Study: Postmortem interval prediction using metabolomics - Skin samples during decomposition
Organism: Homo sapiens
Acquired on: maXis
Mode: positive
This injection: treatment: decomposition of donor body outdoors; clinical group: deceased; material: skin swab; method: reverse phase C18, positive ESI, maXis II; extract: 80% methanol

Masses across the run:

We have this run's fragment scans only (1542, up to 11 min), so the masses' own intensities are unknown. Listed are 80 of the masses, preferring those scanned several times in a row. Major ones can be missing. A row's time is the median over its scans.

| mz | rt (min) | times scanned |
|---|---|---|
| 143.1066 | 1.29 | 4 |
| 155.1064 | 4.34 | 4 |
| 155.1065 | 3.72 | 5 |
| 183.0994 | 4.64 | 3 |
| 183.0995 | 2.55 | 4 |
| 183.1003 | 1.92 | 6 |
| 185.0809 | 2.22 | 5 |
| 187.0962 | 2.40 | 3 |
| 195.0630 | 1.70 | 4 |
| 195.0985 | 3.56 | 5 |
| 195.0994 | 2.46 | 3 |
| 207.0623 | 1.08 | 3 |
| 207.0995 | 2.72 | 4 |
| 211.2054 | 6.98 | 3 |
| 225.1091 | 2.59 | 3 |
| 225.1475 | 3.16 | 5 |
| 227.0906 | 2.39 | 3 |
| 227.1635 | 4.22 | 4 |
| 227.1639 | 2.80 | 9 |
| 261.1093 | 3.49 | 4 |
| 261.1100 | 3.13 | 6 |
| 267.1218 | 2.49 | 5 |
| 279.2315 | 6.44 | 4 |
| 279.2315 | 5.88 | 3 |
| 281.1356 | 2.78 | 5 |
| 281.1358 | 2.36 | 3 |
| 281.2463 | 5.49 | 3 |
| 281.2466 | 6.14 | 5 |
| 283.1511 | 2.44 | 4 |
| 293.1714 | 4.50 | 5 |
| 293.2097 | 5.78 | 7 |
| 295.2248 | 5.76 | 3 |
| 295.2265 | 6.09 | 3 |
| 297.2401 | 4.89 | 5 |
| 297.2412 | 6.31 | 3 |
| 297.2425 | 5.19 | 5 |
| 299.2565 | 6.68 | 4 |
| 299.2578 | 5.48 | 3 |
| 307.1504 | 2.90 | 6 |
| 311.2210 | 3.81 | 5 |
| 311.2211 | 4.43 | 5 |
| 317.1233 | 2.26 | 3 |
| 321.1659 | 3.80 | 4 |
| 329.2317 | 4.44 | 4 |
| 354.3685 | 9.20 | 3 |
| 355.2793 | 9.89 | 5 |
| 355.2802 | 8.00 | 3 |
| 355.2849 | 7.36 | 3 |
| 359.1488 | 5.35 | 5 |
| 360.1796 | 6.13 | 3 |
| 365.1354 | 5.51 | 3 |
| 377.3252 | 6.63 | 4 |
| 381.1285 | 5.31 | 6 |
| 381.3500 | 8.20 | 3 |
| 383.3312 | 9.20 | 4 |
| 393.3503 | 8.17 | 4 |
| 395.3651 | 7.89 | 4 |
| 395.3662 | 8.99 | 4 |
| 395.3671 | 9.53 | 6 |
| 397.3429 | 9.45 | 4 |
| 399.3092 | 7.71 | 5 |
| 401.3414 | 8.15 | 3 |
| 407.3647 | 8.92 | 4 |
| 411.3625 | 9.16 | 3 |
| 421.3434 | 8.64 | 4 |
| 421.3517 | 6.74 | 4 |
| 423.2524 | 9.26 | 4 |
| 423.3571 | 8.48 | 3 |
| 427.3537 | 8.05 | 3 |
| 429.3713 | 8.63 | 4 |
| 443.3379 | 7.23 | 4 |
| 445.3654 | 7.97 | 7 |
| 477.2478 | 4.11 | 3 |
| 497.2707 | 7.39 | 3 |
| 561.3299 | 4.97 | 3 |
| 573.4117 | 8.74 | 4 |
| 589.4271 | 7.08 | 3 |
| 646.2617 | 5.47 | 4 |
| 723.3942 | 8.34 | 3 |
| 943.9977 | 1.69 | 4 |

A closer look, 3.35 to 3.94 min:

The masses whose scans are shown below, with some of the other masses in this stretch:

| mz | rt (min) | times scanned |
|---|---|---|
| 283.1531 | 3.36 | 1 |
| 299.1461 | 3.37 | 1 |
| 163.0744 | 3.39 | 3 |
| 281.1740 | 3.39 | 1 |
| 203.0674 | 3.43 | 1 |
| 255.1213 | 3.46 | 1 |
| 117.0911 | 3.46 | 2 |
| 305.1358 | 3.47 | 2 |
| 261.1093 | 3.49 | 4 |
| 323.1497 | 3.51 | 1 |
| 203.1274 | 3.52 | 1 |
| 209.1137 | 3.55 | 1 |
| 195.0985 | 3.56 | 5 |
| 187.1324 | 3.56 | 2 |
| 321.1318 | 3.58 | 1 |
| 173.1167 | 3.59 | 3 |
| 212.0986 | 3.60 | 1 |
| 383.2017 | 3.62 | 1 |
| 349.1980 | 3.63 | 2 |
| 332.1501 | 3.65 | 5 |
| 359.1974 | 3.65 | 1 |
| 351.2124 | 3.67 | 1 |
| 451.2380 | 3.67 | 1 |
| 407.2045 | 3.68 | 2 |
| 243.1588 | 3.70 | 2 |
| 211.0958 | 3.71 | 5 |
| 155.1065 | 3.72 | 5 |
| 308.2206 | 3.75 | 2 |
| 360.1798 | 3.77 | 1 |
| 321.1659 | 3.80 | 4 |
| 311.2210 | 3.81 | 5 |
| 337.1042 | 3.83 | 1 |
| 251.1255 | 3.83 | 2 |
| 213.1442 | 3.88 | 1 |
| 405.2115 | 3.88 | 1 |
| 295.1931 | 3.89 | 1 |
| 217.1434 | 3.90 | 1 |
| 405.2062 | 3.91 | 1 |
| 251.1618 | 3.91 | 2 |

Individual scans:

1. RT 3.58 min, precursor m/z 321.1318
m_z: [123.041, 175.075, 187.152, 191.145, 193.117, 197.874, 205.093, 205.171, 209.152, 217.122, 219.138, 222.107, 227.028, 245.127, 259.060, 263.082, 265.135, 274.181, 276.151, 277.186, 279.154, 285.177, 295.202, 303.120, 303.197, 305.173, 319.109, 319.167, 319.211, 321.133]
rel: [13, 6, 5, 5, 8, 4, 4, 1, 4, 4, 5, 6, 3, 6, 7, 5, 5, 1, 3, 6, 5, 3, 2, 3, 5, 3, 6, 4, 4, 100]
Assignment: Mass differences fit H2O to 303.120, C6H10O4 to 175.075. Formula: undetermined. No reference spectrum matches.

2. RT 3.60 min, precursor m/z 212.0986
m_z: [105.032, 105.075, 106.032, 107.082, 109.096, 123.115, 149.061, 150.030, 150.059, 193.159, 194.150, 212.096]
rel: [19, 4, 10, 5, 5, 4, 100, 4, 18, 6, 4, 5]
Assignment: Tentatively 2-(2-Hydroxyethoxy)ethyl benzoate, O=C(OCCOCCO)c1ccccc1 (C11H14O4, [M+H]+). What was isolated is the M+1 isotope of that ion. Estimated probability 0.60.

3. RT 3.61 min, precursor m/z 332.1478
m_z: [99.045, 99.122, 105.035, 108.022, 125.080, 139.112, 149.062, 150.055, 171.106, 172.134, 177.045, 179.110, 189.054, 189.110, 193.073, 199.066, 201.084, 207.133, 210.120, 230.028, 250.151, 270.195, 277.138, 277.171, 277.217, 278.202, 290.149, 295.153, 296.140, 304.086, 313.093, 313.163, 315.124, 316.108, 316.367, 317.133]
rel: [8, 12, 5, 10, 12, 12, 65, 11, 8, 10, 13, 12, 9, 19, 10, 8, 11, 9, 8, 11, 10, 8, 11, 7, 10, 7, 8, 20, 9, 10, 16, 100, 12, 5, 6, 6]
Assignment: Composition C18H22NO5+; not identified further. A better scan would help confirm this. Some main peaks are unassigned, so the spectrum may be mixed.

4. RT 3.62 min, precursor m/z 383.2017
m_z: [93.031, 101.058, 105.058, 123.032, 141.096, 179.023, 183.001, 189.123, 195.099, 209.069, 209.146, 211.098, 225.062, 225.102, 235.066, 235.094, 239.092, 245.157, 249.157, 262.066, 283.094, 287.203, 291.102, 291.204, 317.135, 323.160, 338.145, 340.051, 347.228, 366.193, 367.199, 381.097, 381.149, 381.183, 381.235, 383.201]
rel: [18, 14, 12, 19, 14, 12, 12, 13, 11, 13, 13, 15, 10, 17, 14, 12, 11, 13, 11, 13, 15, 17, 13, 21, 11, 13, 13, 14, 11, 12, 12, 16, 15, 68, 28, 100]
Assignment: Mass differences fit HCl to 347.228, C2H7N to 338.145. Formula: undetermined. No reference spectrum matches.

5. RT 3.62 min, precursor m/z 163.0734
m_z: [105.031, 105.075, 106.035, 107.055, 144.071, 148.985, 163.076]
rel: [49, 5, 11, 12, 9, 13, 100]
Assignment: Composition C10H11O2+; not identified further. A better scan would help confirm this.

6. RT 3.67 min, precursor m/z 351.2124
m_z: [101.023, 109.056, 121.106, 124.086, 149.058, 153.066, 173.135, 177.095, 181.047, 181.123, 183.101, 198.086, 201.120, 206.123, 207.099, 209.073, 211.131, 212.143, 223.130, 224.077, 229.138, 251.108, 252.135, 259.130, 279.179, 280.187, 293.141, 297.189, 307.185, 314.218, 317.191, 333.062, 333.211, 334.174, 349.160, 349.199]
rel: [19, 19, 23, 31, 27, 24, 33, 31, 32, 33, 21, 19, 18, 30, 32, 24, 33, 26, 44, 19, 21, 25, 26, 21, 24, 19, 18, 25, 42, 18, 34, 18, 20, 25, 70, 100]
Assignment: Ion formula probably C18H32NaO5+. A better scan would help confirm this.

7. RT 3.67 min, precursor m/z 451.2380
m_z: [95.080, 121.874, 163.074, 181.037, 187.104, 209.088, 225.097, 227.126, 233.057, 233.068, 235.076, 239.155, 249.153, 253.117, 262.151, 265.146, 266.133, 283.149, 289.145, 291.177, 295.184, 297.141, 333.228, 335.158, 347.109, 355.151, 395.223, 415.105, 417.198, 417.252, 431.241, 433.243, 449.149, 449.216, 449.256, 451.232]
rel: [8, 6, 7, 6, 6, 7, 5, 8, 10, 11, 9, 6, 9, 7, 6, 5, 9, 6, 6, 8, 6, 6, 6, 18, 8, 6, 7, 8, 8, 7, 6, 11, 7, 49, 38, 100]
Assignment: Mass differences fit H2S to 417.252. Formula: undetermined. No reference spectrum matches.

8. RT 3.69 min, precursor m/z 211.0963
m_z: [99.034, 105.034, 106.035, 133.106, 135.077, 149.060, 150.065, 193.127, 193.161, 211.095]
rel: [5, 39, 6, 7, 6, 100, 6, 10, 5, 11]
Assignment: C11H15O4+; most likely C11H14O4 as [M+H]+. No structure assigned. A better scan would help confirm this. Estimated probability 0.82.
Structure candidates for C11H14O4 [M+H]+, most likely first: 2-(2-Hydroxyethoxy)ethyl benzoate, O=C(OCCOCCO)c1ccccc1: 0.22; 2-(methoxymethoxy)ethyl benzoate, COCOCCOC(=O)c1ccccc1: 0.04; other: 0.74
Peak assignments: 105.034 C7H5O+; 149.060 C9H9O2+ (loss of C2H6O2); 211.095 C11H15O4+ (precursor)

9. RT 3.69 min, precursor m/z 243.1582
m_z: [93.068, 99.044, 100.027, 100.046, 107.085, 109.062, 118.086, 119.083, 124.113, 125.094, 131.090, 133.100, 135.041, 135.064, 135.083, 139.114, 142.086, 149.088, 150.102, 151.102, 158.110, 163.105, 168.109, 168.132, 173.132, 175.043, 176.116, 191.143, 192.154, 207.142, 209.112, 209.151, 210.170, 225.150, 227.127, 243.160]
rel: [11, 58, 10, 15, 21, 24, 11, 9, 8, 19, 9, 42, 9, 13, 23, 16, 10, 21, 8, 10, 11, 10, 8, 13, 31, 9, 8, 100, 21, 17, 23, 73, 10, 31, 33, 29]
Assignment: Ion formula probably C13H23O4+.

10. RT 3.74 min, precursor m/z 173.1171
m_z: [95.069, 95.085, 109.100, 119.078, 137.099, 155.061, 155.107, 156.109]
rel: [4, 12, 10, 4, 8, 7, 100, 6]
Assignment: C9H17O3+; most likely C9H16O3 as [M+H]+. No structure assigned. A better scan would help confirm this. Estimated probability 0.93.
Structure candidates for C9H16O3 [M+H]+, most likely first: Hexacyclonate, O=C(O)CC1(CO)CCCCC1: 0.22; 6-(2-hydroxybutyl)oxan-2-one, CCC(O)CC1CCCC(=O)O1: 0.08; FA 9:1+1O, O=CCCCCCCCC(=O)O: 0.07; 8-oxo-nonanoic acid, CC(=O)CCCCCCC(=O)O: 0.06; other: 0.57
Peak assignments: 95.085 C7H11+ (loss of C2H6O3); 109.100 C8H13+ (loss of CH2O2 + H2O); 155.107 C9H15O2+ (loss of H2O)

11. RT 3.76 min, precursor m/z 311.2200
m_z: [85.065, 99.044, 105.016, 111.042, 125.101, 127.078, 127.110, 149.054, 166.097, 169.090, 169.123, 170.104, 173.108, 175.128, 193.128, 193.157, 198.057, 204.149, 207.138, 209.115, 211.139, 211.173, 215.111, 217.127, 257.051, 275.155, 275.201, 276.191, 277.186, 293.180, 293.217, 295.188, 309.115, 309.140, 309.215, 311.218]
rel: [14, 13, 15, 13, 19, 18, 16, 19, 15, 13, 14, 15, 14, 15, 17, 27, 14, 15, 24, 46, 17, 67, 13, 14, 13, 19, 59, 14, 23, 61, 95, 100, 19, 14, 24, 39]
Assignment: Ion formula probably C18H31O4+. A better scan would help confirm this. Some main peaks are unassigned, so the spectrum may be mixed.

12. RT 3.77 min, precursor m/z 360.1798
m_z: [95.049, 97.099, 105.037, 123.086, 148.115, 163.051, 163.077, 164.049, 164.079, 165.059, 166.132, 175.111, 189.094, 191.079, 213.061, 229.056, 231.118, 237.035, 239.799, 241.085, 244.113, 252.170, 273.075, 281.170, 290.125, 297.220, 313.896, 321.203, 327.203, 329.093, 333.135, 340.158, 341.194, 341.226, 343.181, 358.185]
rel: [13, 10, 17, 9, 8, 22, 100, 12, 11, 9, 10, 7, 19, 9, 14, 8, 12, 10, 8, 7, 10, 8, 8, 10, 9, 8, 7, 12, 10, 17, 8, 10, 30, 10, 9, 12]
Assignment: Ion formula probably C20H26NO5+. A better scan would help confirm this.

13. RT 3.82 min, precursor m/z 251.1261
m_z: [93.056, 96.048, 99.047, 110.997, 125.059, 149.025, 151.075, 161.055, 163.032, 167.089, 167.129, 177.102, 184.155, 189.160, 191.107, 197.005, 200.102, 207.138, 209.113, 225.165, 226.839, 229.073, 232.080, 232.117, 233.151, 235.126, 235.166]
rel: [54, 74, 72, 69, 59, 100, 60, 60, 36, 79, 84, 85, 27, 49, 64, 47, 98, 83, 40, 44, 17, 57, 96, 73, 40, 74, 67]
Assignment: Mass differences fit CO2 to 207.138, C2H4O2 to 191.107. Formula: undetermined. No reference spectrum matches.

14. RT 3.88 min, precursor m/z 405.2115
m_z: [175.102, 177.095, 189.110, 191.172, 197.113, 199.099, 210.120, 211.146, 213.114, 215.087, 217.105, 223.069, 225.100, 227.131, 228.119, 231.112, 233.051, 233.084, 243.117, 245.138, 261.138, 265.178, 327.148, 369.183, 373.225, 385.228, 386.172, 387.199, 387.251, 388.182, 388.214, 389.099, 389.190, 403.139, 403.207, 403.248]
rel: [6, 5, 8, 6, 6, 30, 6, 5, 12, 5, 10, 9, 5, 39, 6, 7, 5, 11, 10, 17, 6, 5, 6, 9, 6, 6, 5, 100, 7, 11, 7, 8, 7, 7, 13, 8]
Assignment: Tentative formulas, best first: C20H29N4O5+ 0.54. Top candidate: [M+H]+ of C20H28N4O5. Under C20H29N4O5+: peaks explained: 387.199 C20H27N4O4+, 327.148 C17H19N4O3+, 261.138 C18H17N2+, 231.112 C13H15N2O2+, 227.131 C13H15N4+, 223.069 C10H11N2O4+, 215.087 C17H11+, 211.146 C11H19N2O2+, 197.113 C6H17N2O5+. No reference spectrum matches.

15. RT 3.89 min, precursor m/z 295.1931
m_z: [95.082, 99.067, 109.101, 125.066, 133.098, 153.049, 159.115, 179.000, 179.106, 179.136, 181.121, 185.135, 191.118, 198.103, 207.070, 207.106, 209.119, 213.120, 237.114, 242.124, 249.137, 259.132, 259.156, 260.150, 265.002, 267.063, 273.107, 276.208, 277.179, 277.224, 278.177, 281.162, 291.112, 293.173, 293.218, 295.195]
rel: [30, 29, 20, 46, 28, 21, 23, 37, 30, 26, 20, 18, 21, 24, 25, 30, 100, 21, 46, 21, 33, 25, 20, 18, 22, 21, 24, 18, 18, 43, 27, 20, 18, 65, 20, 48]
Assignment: Ion formula probably C17H27O4+. A better scan would help confirm this. Some main peaks are unassigned, so the spectrum may be mixed.

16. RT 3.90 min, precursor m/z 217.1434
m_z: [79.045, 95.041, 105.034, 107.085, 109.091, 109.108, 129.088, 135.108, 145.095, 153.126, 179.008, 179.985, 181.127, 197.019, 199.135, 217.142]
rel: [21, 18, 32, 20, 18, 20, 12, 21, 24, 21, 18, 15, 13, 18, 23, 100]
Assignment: Composition C11H21O4+; not identified further. A better scan would help confirm this.

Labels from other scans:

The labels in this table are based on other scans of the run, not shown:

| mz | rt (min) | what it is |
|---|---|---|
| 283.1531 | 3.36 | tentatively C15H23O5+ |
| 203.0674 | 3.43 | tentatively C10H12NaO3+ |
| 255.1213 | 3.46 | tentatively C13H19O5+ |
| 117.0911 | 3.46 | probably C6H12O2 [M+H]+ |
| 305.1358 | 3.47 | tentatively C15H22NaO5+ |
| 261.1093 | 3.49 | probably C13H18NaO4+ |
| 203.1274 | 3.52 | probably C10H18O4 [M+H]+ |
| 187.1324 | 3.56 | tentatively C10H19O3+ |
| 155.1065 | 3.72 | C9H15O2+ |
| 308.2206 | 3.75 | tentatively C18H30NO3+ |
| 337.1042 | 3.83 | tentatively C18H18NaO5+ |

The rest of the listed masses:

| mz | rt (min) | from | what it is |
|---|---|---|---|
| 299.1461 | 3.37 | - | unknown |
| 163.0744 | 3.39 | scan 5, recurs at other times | probably C10H11O2+ (perhaps background, or a peak's tail) |
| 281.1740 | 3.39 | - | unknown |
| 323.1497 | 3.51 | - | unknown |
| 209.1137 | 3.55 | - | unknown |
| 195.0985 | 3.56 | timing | probably [M+Na]+ of the molecule that gives 173.1167 (C9H16O3) |
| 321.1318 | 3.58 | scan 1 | unknown |
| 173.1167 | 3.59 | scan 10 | probably C9H16O3 [M+H]+ |
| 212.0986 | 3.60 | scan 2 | perhaps an isotope peak of C11H15O4+ |
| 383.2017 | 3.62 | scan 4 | unknown |
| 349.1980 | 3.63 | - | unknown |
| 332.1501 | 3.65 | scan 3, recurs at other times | probably C18H22NO5+ (the spectrum may be mixed) (perhaps background, or a peak's tail) |
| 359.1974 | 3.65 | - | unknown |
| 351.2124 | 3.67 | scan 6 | tentatively C18H32NaO5+ |
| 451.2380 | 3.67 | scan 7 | unknown |
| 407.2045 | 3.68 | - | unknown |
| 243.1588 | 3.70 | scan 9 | tentatively C13H23O4+ |
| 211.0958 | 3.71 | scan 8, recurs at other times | probably C11H14O4 [M+H]+ (perhaps background, or a peak's tail) |
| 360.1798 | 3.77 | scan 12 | tentatively C20H26NO5+ |
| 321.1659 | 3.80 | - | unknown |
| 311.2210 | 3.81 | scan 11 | tentatively C18H31O4+ (the spectrum may be mixed) |
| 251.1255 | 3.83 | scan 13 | unknown |
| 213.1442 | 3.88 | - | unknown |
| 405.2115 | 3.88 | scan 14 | unknown |
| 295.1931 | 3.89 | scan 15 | tentatively C17H27O4+ (the spectrum may be mixed) |
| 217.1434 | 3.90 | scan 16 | probably C11H21O4+ |
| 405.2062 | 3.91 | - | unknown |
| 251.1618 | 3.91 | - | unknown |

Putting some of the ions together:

- At 3.59 min, 2 masses probably come from one molecule, C9H16O3: 173.1167 [M+H]+ and 195.0985 [M+Na]+.